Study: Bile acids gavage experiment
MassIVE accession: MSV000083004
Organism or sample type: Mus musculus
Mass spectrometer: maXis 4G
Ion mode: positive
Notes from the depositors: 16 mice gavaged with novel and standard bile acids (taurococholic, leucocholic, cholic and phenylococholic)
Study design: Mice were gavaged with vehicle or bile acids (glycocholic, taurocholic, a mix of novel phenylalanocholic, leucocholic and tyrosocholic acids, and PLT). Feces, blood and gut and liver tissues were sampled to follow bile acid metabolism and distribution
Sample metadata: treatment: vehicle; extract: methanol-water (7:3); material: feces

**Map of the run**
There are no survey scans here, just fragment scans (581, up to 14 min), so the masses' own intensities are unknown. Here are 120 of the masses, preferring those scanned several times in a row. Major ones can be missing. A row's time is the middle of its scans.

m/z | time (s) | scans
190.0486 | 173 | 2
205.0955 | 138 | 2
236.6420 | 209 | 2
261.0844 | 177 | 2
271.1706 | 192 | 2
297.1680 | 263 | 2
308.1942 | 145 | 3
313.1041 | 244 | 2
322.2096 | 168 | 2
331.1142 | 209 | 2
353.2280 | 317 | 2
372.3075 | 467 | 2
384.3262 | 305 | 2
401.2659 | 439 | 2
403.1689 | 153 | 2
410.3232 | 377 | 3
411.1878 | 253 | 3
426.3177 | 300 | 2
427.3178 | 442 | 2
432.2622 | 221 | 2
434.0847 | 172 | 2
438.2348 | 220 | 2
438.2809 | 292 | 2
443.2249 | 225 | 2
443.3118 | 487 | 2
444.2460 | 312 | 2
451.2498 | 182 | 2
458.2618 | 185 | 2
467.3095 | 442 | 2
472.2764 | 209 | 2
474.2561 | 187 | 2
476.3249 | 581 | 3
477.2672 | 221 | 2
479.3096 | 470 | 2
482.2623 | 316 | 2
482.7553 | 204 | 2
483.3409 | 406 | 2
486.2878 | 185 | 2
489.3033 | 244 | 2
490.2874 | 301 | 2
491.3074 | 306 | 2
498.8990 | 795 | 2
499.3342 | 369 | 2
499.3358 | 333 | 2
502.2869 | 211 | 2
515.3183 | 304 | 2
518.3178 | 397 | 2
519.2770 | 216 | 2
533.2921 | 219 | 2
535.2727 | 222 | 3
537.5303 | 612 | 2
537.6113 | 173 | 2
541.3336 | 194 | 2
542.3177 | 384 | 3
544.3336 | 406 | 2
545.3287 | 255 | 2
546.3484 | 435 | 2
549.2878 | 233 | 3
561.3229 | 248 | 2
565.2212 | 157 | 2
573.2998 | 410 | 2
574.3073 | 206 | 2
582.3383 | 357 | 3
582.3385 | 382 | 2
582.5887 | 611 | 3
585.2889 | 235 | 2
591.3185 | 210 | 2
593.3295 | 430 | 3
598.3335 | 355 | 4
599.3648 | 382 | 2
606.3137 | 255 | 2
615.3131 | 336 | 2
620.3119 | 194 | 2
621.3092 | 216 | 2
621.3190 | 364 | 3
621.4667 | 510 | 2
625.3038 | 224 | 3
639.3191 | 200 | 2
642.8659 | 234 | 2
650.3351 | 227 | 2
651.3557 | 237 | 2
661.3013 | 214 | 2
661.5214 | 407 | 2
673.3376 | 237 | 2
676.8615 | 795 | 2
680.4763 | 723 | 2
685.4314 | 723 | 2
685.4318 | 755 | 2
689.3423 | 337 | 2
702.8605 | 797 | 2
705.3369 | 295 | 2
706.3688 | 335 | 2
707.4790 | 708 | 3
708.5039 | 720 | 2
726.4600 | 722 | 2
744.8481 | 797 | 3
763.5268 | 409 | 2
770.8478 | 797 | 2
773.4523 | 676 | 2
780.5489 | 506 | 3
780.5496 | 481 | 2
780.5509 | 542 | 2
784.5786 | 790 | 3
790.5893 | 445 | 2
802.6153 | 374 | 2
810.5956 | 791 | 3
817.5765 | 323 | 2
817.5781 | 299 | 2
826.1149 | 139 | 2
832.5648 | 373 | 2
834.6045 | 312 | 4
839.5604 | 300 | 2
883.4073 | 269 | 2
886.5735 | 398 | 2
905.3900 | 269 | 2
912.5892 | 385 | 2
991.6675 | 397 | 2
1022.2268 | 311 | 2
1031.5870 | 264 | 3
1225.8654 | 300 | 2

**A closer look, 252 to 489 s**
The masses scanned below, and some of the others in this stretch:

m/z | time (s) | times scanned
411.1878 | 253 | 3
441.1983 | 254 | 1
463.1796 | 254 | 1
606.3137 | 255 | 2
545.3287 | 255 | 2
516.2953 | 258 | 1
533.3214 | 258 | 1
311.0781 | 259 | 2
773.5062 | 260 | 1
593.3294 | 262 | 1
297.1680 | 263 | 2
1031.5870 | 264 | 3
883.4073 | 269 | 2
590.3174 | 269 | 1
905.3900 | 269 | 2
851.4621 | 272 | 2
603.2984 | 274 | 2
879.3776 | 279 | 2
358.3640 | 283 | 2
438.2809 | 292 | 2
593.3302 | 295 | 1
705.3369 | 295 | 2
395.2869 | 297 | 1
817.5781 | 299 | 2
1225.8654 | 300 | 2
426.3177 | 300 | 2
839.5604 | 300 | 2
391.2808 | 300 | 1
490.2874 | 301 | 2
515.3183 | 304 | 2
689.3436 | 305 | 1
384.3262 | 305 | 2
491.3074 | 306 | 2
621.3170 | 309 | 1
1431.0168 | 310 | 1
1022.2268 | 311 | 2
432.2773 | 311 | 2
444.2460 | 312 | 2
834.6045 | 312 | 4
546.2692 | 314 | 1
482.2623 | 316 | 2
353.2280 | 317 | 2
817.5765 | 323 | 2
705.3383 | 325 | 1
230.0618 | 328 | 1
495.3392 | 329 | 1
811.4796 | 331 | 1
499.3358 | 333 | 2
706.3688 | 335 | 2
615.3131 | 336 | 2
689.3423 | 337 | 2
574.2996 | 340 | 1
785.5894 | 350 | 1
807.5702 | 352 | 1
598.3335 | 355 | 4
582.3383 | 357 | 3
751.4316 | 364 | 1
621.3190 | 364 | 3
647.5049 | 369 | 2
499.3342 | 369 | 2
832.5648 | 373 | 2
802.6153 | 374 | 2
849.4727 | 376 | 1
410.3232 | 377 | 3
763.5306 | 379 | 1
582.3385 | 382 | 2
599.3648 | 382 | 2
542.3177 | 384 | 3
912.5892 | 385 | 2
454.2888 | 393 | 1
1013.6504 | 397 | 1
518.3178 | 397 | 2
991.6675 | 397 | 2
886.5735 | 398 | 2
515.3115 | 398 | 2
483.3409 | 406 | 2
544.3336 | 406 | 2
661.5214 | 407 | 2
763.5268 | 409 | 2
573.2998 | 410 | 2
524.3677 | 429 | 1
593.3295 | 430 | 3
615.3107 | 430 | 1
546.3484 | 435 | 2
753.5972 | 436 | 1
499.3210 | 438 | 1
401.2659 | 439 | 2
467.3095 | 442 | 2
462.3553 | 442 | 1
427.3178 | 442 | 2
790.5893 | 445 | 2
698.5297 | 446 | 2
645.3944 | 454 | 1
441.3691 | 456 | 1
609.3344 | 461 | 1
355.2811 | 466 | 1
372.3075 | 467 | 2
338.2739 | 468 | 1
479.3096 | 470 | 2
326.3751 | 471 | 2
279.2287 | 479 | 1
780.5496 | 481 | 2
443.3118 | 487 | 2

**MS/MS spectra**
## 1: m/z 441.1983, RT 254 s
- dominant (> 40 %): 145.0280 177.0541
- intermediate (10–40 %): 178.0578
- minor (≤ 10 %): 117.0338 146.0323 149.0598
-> Level 3: C24H28N2O6 | [M+H]+ | Diferuloyl putrescine or isomer | COc1cc(C=CC(=O)NCCCCNC(=O)C=Cc2ccc(O)c(OC)c2)ccc1O.
Peak formulas, by exact mass: 117.0338 C8H5O+; 145.0280 C9H5O2+; 149.0598 C9H9O2+; 177.0541 C10H9O3+

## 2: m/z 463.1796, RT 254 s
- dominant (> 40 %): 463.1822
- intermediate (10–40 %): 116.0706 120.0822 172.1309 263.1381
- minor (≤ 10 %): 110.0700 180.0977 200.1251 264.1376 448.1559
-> Elutes with scan 1, and the two masses fit one molecule, C24H28N2O6, as [M+H]+ there and [M+Na]+ here. [M+Na]+ of C24H28N2O6, probably Diferuloyl putrescine, COc1cc(C=CC(=O)NCCCCNC(=O)C=Cc2ccc(O)c(OC)c2)ccc1O. (p = 0.89). Likely class: Cinnamic acids and derivatives. This ion alone may not settle the call.
Peak formulas, by exact mass: 116.0706 C5H10NO2+; 120.0822 C8H10N+; 200.1251 C8H19NNaO3+; 463.1822 C24H28N2NaO6+ (precursor)

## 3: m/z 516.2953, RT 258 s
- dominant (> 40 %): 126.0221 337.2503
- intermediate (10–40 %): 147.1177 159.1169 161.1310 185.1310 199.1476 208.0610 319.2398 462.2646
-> Likely formula C26H45NO7S ([M+H]+, ion C26H46NO7S+). (p = 0.96). Likely class: Steroids and steroid derivatives.
Peak formulas, by exact mass: 126.0221 C2H8NO3S+; 147.1177 C11H15+; 159.1169 C12H15+; 199.1476 C15H19+; 208.0610 C10H10NO4+

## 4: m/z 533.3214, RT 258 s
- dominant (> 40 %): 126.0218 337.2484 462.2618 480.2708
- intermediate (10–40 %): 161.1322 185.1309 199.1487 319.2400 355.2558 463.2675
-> Appears at about the same time as scan 3, and together they fit one molecule, C26H45NO7S, as [M+H]+ there and [M+NH4]+ here. [M+NH4]+ of C26H45NO7S; probably taurohyocholic acid, CC(CCC(=O)NCCS(=O)(=O)O)C1CCC2C3C(O)C(O)C4CC(O)CCC4(C)C3CCC12C or a near isomer. (p = 0.78). Likely class: Steroids and steroid derivatives.
Candidates for C26H45NO7S [M+NH4]+, with the chance of each: taurohyocholic acid, CC(CCC(=O)NCCS(=O)(=O)O)C1CCC2C3C(O)C(O)C4CC(O)CCC4(C)C3CCC12C (0.40); CC(CCC(=O)NCCS(=O)(=O)O)C1CCC2C3(O)CCC4CC(O)CCC4(C)C3CC(O)C12C (0.17); CC(CCC(=O)NCCS(=O)(=O)O)C1CCC2C3CC(O)C4CC(O)CCC4(C)C3CC(O)C12C (0.05); CC(CCC(=O)NCCS(=O)(=O)O)C1CCC2C3C(O)CC4CC(O)CCC4(C)C3(O)CCC12C (0.04); Taurocholic acid, CC(CCC(=O)NCCS(=O)(=O)O)C1CCC2C3C(O)CC4CC(O)CCC4(C)C3CC(O)C12C (0.04); something else (0.30)
Peak formulas, by exact mass: 126.0218 C2H8NO3S+; 161.1322 C12H17+; 199.1487 C15H19+; 337.2484 C19H33N2O3+

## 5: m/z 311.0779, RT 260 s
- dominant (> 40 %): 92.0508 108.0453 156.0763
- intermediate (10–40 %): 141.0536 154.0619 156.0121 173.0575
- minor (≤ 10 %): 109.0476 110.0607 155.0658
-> [M+H]+ of Sulfadimethoxine (C12H14N4O4S); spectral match. COc1cc(NS(=O)(=O)c2ccc(N)cc2)nc(OC)n1 Ambiguous: Sulfadoxine (COc1ncnc(NS(=O)(=O)c2ccc(N)cc2)c1OC) fits too.
Peak formulas, by exact mass: 92.0508 C6H6N+; 108.0453 C6H6NO+; 154.0619 C6H8N3O2+; 156.0121 C6H6NO2S+; 156.0763 C6H10N3O2+

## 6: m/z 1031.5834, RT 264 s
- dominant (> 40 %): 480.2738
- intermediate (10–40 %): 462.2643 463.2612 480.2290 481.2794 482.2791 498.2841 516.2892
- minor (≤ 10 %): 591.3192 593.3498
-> Ion formula C52H91N2O14S2+; adduct and structure open. (p = 1.00). Likely class: Steroids and steroid derivatives.
Candidates for C26H45NO7S [2M+H]+, with the chance of each: Taurocholic acid, CC(CCC(=O)NCCS(=O)(=O)O)C1CCC2C3C(O)CC4CC(O)CCC4(C)C3CC(O)C12C (0.20); taurohyocholic acid, CC(CCC(=O)NCCS(=O)(=O)O)C1CCC2C3C(O)C(O)C4CC(O)CCC4(C)C3CCC12C (0.09); something else (0.71)
Peak formulas, by exact mass: 516.2892 C36H38NO2+

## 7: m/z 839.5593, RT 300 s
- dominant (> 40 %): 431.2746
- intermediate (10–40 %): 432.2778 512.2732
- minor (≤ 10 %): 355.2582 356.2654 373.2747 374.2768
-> Ion formula C48H80NaO10+; adduct and structure open. (p = 1.00) Likely class: Steroids and steroid derivatives.

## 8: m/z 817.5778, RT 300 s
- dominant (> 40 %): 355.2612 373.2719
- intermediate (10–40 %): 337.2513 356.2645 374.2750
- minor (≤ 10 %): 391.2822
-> Ion formula C48H81O10+; adduct and structure open. (p = 1.00). Likely class: Steroids and steroid derivatives.
Peak formulas, by exact mass: 337.2513 C24H33O+; 355.2612 C24H35O2+; 373.2719 C24H37O3+; 391.2822 C24H39O4+

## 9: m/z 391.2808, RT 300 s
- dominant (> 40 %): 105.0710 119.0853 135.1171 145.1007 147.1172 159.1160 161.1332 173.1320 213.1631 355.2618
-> Ion formula C24H39O4+; adduct and structure open. (p = 1.00). Likely class: Steroids and steroid derivatives.
Peak formulas, by exact mass: 105.0710 C8H9+; 119.0853 C9H11+; 135.1171 C10H15+; 145.1007 C11H13+; 147.1172 C11H15+; 159.1160 C12H15+; 161.1332 C12H17+; 173.1320 C13H17+; 213.1631 C16H21+; 355.2618 C24H35O2+ (2 H2O lost)

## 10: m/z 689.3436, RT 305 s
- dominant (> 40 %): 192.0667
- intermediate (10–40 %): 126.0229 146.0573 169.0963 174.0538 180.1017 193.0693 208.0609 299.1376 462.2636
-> No confident formula. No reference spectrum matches.

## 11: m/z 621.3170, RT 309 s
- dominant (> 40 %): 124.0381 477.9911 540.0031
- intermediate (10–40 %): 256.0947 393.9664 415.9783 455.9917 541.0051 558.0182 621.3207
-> No confident formula. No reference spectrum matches.

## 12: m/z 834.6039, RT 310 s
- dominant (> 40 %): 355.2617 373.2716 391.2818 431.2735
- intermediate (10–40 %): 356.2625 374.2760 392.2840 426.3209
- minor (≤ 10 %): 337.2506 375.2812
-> Ion formula C48H84NO10+; adduct and structure open. (p = 0.97). Likely class: Steroids and steroid derivatives.
Peak formulas, by exact mass: 337.2506 C24H33O+; 355.2617 C24H35O2+; 373.2716 C24H37O3+; 391.2818 C24H39O4+; 426.3209 C24H44NO5+; 431.2735 C33H35+

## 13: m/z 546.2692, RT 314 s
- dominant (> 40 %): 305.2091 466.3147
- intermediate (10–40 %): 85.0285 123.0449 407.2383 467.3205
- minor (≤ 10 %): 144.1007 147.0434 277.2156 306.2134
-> Likely formula C26H43NO9S ([M+H]+, ion C26H44NO9S+). (p = 0.93).
Candidates for C26H43NO9S [M+H]+, with the chance of each: C[N+](C)(C)CC(CC(=O)[O-])OC(=O)CCCCCCCCCCCCc1cc(O)cc(OS(=O)(=O)O)c1 (in silico) (0.22); something else (0.78)
Peak formulas, by exact mass: 85.0285 C4H5O2+; 123.0449 C7H7O2+; 147.0434 C9H7O2+; 277.2156 C18H29O2+; 305.2091 C19H29O3+; 466.3147 C26H44NO6+ (SO3 lost)

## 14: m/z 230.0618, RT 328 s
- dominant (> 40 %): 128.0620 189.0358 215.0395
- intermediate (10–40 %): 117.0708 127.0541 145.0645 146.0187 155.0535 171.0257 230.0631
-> Ion formula C13H12NOS+; adduct and structure open. (p = 0.97).
Peak formulas, by exact mass: 117.0708 C9H9+; 127.0541 C10H7+; 145.0645 C10H9O+ (C3H3NS lost); 171.0257 C11H7S+ (C2H5NO lost); 189.0358 C11H9OS+ (C2H3N lost); 230.0631 C13H12NOS+ (precursor)

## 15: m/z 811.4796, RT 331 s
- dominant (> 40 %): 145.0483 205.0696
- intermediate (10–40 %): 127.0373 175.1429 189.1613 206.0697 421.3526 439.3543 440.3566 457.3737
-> No confident formula. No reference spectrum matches.

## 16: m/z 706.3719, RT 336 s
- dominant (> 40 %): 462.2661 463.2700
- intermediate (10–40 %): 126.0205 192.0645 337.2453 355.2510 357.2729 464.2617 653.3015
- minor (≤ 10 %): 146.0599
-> Ion C42H49FN5O4+; neutral C42H48FN5O4, RDBE 21; structure open.
Peak formulas, by exact mass: 146.0599 C9H8NO+

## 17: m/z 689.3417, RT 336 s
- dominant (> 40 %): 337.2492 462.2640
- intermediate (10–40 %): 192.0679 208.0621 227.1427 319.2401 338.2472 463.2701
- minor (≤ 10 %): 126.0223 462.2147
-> Best ion formula, uncertain: C36H53N2O9S+. (p = 0.53).
Candidates for C36H52N2O9S [M+H]+, with the chance of each: CC(CCC(=O)NCCS(=O)(=O)O)C1CCC2C3C(O)CC4CC(OC(=O)CC5C(=O)Nc6ccccc65)CCC4(C)C3CC(O)C12C (in silico) (0.16); something else (0.84)
Peak formulas, by exact mass: 126.0223 C2H8NO3S+; 192.0679 C7H14NO3S+; 208.0621 C10H10NO4+; 227.1427 C16H19O+; 337.2492 C19H33N2O3+; 338.2472 C23H32NO+; 462.2640 C29H36NO4+

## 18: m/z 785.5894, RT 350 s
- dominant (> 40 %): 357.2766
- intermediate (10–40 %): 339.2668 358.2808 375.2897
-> Ion formula C48H81O8+; adduct and structure open. (p = 1.00). Likely class: Steroids and steroid derivatives.
Peak formulas, by exact mass: 339.2668 C24H35O+; 357.2766 C24H37O2+; 375.2897 C24H39O3+

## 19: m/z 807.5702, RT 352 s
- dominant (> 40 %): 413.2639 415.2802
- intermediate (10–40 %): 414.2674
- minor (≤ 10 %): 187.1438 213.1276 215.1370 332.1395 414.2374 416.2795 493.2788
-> Ion formula C48H80NaO8+; adduct and structure open. (p = 0.96). Likely class: Steroids and steroid derivatives.
Peak formulas, by exact mass: 213.1276 C15H17O+; 413.2639 C24H38NaO4+; 415.2802 C24H40NaO4+

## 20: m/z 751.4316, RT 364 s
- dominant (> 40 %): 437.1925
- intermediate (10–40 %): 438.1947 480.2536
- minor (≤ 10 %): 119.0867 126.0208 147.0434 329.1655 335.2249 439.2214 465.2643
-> Fragments with one fitting formula: 119.0867 C9H11+. No confident formula. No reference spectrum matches.

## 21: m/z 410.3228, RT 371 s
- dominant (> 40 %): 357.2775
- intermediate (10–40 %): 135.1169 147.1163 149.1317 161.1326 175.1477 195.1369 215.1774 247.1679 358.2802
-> Formula C24H40O4, ion [M+NH4]+. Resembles Deoxycholic acid (C(=O)(O)CCC(C)C1CCC2C3CCC4CC(O)CCC4(C)C3CC(O)C12C) but not peak for peak; possibly an isomer. The isomer ChenoDeoxyCholic acid (CC(CCC(=O)O)C1CCC2C3C(O)CC4CC(O)CCC4(C)C3CCC12C) fits about as well.
Peak formulas, by exact mass: 135.1169 C10H15+; 147.1163 C11H15+; 149.1317 C11H17+; 161.1326 C12H17+; 175.1477 C13H19+; 195.1369 C12H19O2+; 357.2775 C24H37O2+ (2 H2O + NH3 lost)

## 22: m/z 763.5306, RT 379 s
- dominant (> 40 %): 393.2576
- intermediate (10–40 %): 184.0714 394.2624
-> Best ion formula, uncertain: C42H76NaO10+. (p = 0.56)

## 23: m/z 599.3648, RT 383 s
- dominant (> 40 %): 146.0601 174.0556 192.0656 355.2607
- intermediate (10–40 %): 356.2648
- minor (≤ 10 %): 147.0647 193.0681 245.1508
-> Likely formula C34H47NO7 ([M+NH4]+, ion C34H51N2O7+). (p = 0.95). Likely class: Steroids and steroid derivatives.
Candidates for C34H47NO7 [M+NH4]+, with the chance of each: CC(CCC(=O)O)C1CCC2C3C(O)CC4CC(OC(=O)CC5C(=O)Nc6ccccc65)CCC4(C)C3CC(O)C12C (in silico) (0.15); something else (0.85)
Peak formulas, by exact mass: 146.0601 C9H8NO+; 174.0556 C10H8NO2+; 192.0656 C10H10NO3+; 245.1508 C11H21N2O4+; 355.2607 C19H35N2O4+

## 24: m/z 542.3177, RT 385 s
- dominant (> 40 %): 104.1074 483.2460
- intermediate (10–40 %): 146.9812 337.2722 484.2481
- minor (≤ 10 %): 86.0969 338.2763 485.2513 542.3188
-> Ion formula C26H50NNaO7P+; adduct and structure open. (p = 0.99).
Peak formulas, by exact mass: 86.0969 C5H12N+; 104.1074 C5H14NO+; 146.9812 C2H5NaO4P+; 483.2460 C23H41NaO7P+ (C3H9N lost); 542.3188 C26H50NNaO7P+ (precursor)

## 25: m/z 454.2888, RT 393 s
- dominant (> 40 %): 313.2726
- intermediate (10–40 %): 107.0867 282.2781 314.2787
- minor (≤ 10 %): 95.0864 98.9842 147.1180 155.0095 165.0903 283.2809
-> Level 3: LPE 16:0 | C21H44NO7P | [M+H]+.
Peak formulas, by exact mass: 95.0864 C7H11+; 98.9842 H4O4P+; 107.0867 C8H11+; 147.1180 C11H15+; 155.0095 C3H8O5P+; 165.0903 C10H13O2+; 282.2781 C18H36NO+; 313.2726 C19H37O3+

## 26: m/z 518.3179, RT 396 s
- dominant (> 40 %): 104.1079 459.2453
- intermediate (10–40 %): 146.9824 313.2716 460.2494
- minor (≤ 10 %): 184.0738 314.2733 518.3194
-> Tentative: LPC 16:0 (C24H50NO7P, [M+Na]+).
Peak formulas, by exact mass: 104.1079 C5H14NO+; 146.9824 C2H5NaO4P+; 313.2716 C19H37O3+; 459.2453 C21H41NaO7P+ (C3H9N lost); 518.3194 C24H50NNaO7P+ (precursor)

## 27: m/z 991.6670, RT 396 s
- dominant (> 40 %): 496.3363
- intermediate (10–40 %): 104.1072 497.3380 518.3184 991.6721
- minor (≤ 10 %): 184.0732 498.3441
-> Comes out with scan 26, and together they fit one molecule, C24H50NO7P, as [M+Na]+ there and [2M+H]+ here. So this ion is probably C48H101N2O14P2+.
Peak formulas, by exact mass: 104.1072 C5H14NO+; 184.0732 C5H15NO4P+; 991.6721 C48H101N2O14P2+ (precursor)

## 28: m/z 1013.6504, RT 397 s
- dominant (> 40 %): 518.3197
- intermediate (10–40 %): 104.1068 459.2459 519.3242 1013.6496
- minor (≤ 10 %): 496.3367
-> Comes out with scan 26, and the two masses fit one molecule, C24H50NO7P, as [M+Na]+ there and [2M+Na]+ here. The ion is then C48H100N2NaO14P2+.
Peak formulas, by exact mass: 104.1068 C5H14NO+; 1013.6496 C48H100N2NaO14P2+ (precursor)

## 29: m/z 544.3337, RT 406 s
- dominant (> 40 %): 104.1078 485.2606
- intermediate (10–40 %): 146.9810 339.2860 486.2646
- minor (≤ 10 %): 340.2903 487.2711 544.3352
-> Level 3: C26H52NO7P | [M+Na]+ | LPC 18:1 or isomer.
Peak formulas, by exact mass: 104.1078 C5H14NO+; 146.9810 C2H5NaO4P+; 339.2860 C19H40NaO3+; 485.2606 C23H43NaO7P+ (C3H9N lost); 544.3352 C26H52NNaO7P+ (precursor)

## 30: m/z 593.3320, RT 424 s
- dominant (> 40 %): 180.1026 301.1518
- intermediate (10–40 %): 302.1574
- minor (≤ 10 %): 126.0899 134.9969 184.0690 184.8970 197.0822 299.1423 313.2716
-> Best ion formula, uncertain: C33H45N4O6+. A better scan would help confirm this. (p = 0.81).
Candidates for C33H44N4O6 [M+H]+, with the chance of each: Urobilinogen, CCC1=C(C)C(Cc2[nH]c(Cc3[nH]c(CC4NC(=O)C(C)=C4CC)c(C)c3CCC(=O)O)c(CCC(=O)O)c2C)NC1=O (0.09); CCC1=C(C)C(Cc2[nH]c(Cc3[nH]c(C=C4NC(=O)C(C)C4CC)c(C)c3CCC(O)O)c(CCC(=O)O)c2C)=NC1=O (0.03); C=CC1=C(C)C(Cc2[nH]c(Cc3[nH]c(C=C4NC(=O)C(C)C4CC)c(C)c3CCC(O)O)c(CCC(=O)O)c2C)NC1=O (0.03); CCC1=C(C)C(Cc2[nH]c(Cc3[nH]c(C=C4NC(O)C(C)C4CC)c(C)c3CCC(=O)O)c(CCC(=O)O)c2C)=NC1=O (0.03); C=CC1=C(C)C(Cc2[nH]c(Cc3[nH]c(CC4NC(=O)C(C)C4CC)c(C)c3CCC(=O)O)c(CCC(=O)O)c2C)NC1=O (0.03); something else (0.79)
Peak formulas, by exact mass: 180.1026 C10H14NO2+; 299.1423 C22H19O+; 301.1518 C12H21N4O5+

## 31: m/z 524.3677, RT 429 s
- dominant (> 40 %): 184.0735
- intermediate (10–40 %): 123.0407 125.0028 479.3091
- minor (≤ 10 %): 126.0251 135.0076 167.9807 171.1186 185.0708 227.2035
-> Ion formula C26H55NO7P+; adduct and structure open. (p = 0.97).
Peak formulas, by exact mass: 184.0735 C5H15NO4P+

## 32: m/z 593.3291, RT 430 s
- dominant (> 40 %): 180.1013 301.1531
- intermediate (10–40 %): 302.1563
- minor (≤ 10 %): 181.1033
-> Ion formula C33H45N4O6+; adduct and structure open. (p = 1.00). Likely class: Tetrapyrroles and derivatives.
Peak formulas, by exact mass: 180.1013 C10H14NO2+

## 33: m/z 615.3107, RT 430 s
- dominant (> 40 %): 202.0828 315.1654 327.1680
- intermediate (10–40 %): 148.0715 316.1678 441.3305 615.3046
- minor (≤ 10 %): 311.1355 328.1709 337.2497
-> Likely formula C33H44N4O6 ([M+Na]+, ion C33H44N4NaO6+). (p = 0.92).
Candidates for C33H44N4O6 [M+Na]+, with the chance of each: C=CC1=C(C)C(Cc2[nH]c(CC3=C(CCC(=O)O)C(C)C(=CC4NC(=O)C(C)C4CC)N3)c(CCC(=O)O)c2C)NC1=O (0.14); something else (0.86)
Peak formulas, by exact mass: 148.0715 C4H10N3O3+; 441.3305 C31H41N2+

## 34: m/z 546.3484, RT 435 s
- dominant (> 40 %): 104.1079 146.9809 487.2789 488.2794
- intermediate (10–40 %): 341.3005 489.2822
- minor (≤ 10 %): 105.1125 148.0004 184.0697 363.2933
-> Level 3: C26H54NO7P | [M+Na]+ | LPC 18:0 or isomer. Class: lysophosphatidylcholine.
Peak formulas, by exact mass: 104.1079 C5H14NO+; 146.9809 C2H5NaO4P+; 487.2789 C23H45NaO7P+ (C3H9N lost)

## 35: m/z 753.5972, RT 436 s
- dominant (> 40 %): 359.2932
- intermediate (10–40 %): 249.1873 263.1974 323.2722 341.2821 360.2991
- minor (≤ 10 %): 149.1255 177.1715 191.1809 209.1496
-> Ion formula C48H81O6+; adduct and structure open. (p = 0.98).
Peak formulas, by exact mass: 191.1809 C14H23+; 249.1873 C16H25O2+; 323.2722 C24H35+; 341.2821 C24H37O+; 359.2932 C24H39O2+

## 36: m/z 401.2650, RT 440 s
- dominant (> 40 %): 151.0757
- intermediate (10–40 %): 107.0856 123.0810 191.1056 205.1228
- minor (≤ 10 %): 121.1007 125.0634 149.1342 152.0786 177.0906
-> Best ion formula, uncertain: C25H37O4+. (p = 0.62).
Candidates for C25H36O4 [M+H]+, with the chance of each: 11'-carboxy-gamma-tocotrienol, CC(=CCCC1(C)CCc2cc(O)c(C)c(C)c2O1)CCC=C(C)CCC(=O)O (0.54); something else (0.46)
Peak formulas, by exact mass: 107.0856 C8H11+; 121.1007 C9H13+; 123.0810 C8H11O+; 151.0757 C9H11O2+; 177.0906 C11H13O2+; 191.1056 C12H15O2+; 205.1228 C13H17O2+

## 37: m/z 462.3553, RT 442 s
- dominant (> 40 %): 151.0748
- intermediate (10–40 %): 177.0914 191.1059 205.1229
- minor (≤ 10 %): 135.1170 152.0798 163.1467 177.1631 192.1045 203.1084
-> Likely formula C28H44O4 ([M+NH4]+, ion C28H48NO4+). (p = 0.93).
Peak formulas, by exact mass: 135.1170 C10H15+; 151.0748 C9H11O2+; 177.0914 C11H13O2+; 177.1631 C13H21+; 191.1059 C12H15O2+; 203.1084 C13H15O2+; 205.1229 C13H17O2+

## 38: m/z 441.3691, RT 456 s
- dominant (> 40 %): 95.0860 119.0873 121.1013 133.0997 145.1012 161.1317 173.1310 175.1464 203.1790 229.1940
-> Ion formula C30H49O2+; adduct and structure open. (p = 1.00). Likely class: Prenol lipids.
Peak formulas, by exact mass: 95.0860 C7H11+; 121.1013 C9H13+; 145.1012 C11H13+; 161.1317 C12H17+; 203.1790 C15H23+; 229.1940 C17H25+

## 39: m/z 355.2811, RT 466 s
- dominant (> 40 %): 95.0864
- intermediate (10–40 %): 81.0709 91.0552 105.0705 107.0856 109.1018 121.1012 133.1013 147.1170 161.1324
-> Likely formula C21H38O4 ([M+H]+, ion C21H39O4+). (p = 0.98). Likely class: Fatty Acyls.
Peak formulas, by exact mass: 81.0709 C6H9+; 91.0552 C7H7+; 95.0864 C7H11+; 105.0705 C8H9+; 107.0856 C8H11+; 109.1018 C8H13+; 121.1012 C9H13+; 133.1013 C10H13+; 147.1170 C11H15+; 161.1324 C12H17+

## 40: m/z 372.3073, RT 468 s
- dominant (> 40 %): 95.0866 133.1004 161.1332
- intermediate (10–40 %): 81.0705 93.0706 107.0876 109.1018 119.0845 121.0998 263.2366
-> Elutes with scan 39, and the two masses fit one molecule, C21H38O4, as [M+H]+ there and [M+NH4]+ here. Level 3: C21H38O4 | [M+NH4]+ | MG 18:2 or isomer.
Peak formulas, by exact mass: 81.0705 C6H9+; 93.0706 C7H9+; 95.0866 C7H11+; 109.1018 C8H13+; 119.0845 C9H11+; 133.1004 C10H13+; 161.1332 C12H17+; 263.2366 C18H31O+

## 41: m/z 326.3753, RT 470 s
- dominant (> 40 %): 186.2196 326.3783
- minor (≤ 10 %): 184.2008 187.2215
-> Best ion formula, uncertain: C22H48N+. A better scan would help confirm this. Much of the strong signal is not assigned to this ion.

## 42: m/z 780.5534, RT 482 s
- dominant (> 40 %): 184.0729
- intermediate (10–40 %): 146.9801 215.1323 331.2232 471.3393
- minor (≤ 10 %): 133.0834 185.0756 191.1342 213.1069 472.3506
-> Probably PC 36:5, C44H78NO8P, as [M+H]+. A better scan would help confirm this. (p = 0.77).
Peak formulas, by exact mass: 184.0729 C5H15NO4P+

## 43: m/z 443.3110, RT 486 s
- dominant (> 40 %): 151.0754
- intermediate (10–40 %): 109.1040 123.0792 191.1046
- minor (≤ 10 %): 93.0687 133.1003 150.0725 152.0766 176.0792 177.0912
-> Likely formula C28H42O4 ([M+H]+, ion C28H43O4+). A better scan would help confirm this. (p = 0.72).
Candidates for C28H42O4 [M+H]+, with the chance of each: CC(=CCCC1(C)CCc2c(C)c(O)cc(C)c2O1)CCC=C(C)CCCC(C)C(=O)O (0.17); COc1cc(C)c(O)c(CC=C(C)CC(O)C=C(C)CCCC(C)C(=O)CC=C(C)C)c1 (0.08); CC(C)=CC(O)C(O)C(C)=CCCC(C)=CCCC1(C)CCc2cc(O)c(C)c(C)c2O1 (0.06); something else (0.69)
Peak formulas, by exact mass: 93.0687 C7H9+; 133.1003 C10H13+; 151.0754 C9H11O2+; 177.0912 C11H13O2+

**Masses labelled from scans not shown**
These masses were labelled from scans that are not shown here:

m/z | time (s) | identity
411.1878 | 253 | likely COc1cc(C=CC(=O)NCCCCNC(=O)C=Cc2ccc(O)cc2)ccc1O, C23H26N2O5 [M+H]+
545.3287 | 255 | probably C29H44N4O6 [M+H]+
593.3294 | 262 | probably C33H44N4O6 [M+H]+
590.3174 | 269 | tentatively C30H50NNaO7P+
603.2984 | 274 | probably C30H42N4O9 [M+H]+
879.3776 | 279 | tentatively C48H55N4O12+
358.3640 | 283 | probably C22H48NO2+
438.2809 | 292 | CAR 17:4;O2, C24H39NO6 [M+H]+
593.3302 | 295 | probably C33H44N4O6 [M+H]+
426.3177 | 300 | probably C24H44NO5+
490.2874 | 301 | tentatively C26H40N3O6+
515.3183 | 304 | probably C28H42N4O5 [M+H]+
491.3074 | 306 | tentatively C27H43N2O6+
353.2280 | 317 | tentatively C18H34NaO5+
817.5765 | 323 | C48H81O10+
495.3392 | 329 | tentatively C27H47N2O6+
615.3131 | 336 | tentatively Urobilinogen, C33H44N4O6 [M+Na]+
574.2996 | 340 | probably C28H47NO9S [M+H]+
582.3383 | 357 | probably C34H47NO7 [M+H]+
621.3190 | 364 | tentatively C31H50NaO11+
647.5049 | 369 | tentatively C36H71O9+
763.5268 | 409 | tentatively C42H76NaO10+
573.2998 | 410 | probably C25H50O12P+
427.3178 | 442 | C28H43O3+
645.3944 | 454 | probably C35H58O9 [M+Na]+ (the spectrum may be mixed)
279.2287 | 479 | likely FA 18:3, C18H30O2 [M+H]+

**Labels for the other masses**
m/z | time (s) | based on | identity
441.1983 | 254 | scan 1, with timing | probably [M+H]+ of the molecule that gives 463.1796 (likely Diferuloyl putrescine)
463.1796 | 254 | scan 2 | likely Diferuloyl putrescine, C24H28N2O6 [M+Na]+
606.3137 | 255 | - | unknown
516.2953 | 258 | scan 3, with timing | probably [M+H]+ of the molecule that gives 533.3214 (likely taurohyocholic acid or an isomer)
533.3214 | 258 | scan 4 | likely taurohyocholic acid or an isomer, C26H45NO7S [M+NH4]+
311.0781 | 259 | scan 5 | putatively Sulfadimethoxine or an isomer, C12H14N4O4S [M+H]+, often an added standard
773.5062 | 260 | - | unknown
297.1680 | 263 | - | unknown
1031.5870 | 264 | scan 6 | C52H91N2O14S2+
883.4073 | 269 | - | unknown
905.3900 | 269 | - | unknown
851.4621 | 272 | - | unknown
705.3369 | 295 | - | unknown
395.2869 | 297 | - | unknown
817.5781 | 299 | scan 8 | C48H81O10+
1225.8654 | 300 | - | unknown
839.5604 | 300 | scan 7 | C48H80NaO10+
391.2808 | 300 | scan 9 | C24H39O4+
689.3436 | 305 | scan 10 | unknown
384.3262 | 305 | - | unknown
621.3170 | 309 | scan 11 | unknown
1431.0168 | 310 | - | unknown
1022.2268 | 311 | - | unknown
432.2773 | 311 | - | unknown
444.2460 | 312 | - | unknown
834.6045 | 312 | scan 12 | C48H84NO10+
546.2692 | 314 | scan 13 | probably C26H43NO9S [M+H]+
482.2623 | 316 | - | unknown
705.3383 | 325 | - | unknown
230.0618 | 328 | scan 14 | C13H12NOS+
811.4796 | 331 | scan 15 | unknown
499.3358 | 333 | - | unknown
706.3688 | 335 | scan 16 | C42H49FN5O4+
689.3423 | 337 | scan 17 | tentatively C36H53N2O9S+
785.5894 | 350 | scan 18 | C48H81O8+
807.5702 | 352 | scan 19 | C48H80NaO8+
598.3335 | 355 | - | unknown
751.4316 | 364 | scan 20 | unknown
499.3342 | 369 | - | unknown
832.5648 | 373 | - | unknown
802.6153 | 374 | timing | probably [2M+NH4]+ of the molecule that gives 410.3232 (tentatively Deoxycholic acid or an isomer)
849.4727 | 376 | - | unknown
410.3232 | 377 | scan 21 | tentatively Deoxycholic acid or an isomer, C24H40O4 [M+NH4]+
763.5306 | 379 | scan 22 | tentatively C42H76NaO10+
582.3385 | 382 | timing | probably [M+H]+ of the molecule that gives 599.3648 (C34H47NO7)
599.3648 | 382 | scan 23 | probably C34H47NO7 [M+NH4]+
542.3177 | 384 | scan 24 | C26H50NNaO7P+
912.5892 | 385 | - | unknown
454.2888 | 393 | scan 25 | LPE 16:0, C21H44NO7P [M+H]+
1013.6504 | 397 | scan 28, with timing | probably [2M+Na]+ of the molecule that gives 518.3178 (tentatively LPC 16:0 or an isomer)
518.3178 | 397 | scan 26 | tentatively LPC 16:0 or an isomer, C24H50NO7P [M+Na]+
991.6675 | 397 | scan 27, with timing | probably [2M+H]+ of the molecule that gives 518.3178 (tentatively LPC 16:0 or an isomer)
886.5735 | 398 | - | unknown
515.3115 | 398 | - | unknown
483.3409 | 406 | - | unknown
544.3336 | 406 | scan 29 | tentatively LPC 18:1 or an isomer, C26H52NO7P [M+Na]+
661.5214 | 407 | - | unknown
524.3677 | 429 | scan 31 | C26H55NO7P+
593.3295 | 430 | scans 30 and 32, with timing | probably [M+H]+ of the molecule that gives 615.3107 (C33H44N4O6)
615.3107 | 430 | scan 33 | probably C33H44N4O6 [M+Na]+
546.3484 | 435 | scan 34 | tentatively LPC 18:0 or an isomer, C26H54NO7P [M+Na]+
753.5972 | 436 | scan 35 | C48H81O6+
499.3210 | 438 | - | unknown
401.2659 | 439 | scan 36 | tentatively C25H37O4+
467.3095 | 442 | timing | probably [M+Na]+ of the molecule that gives 462.3553 (C28H44O4)
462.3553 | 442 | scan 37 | probably C28H44O4 [M+NH4]+
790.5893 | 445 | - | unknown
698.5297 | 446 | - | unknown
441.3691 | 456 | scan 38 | C30H49O2+
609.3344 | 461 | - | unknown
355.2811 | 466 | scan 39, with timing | probably [M+H]+ of the molecule that gives 372.3075 (tentatively MG 18:2 or an isomer)
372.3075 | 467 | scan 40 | tentatively MG 18:2 or an isomer, C21H38O4 [M+NH4]+
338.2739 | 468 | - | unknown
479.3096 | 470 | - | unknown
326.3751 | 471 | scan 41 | tentatively C22H48N+ (the spectrum may be mixed)
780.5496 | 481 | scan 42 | likely PC 36:5, C44H78NO8P [M+H]+
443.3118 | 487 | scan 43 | probably C28H42O4 [M+H]+

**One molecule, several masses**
- At 254 s, 2 masses probably come from one molecule, likely Diferuloyl putrescine (C24H28N2O6): 463.1796 [M+Na]+ and 441.1983 [M+H]+.
- At 258 s, 2 masses probably come from one molecule, likely taurohyocholic acid or an isomer (C26H45NO7S): 533.3214 [M+NH4]+ and 516.2953 [M+H]+.
- At 377 s, 2 masses probably come from one molecule, tentatively Deoxycholic acid or an isomer (C24H40O4): 410.3232 [M+NH4]+ and 802.6153 [2M+NH4]+.
- At 382 s, 2 masses probably come from one molecule, C34H47NO7: 599.3648 [M+NH4]+ and 582.3385 [M+H]+.
- At 397 s, 3 masses probably come from one molecule, tentatively LPC 16:0 or an isomer (C24H50NO7P): 518.3178 [M+Na]+, 991.6675 [2M+H]+ and 1013.6504 [2M+Na]+.
- At 430 s, 2 masses probably come from one molecule, C33H44N4O6: 615.3107 [M+Na]+ and 593.3295 [M+H]+.
- At 442 s, 2 masses probably come from one molecule, C28H44O4: 462.3553 [M+NH4]+ and 467.3095 [M+Na]+.
- At 467 s, 2 masses probably come from one molecule, tentatively MG 18:2 or an isomer (C21H38O4): 372.3075 [M+NH4]+ and 355.2811 [M+H]+.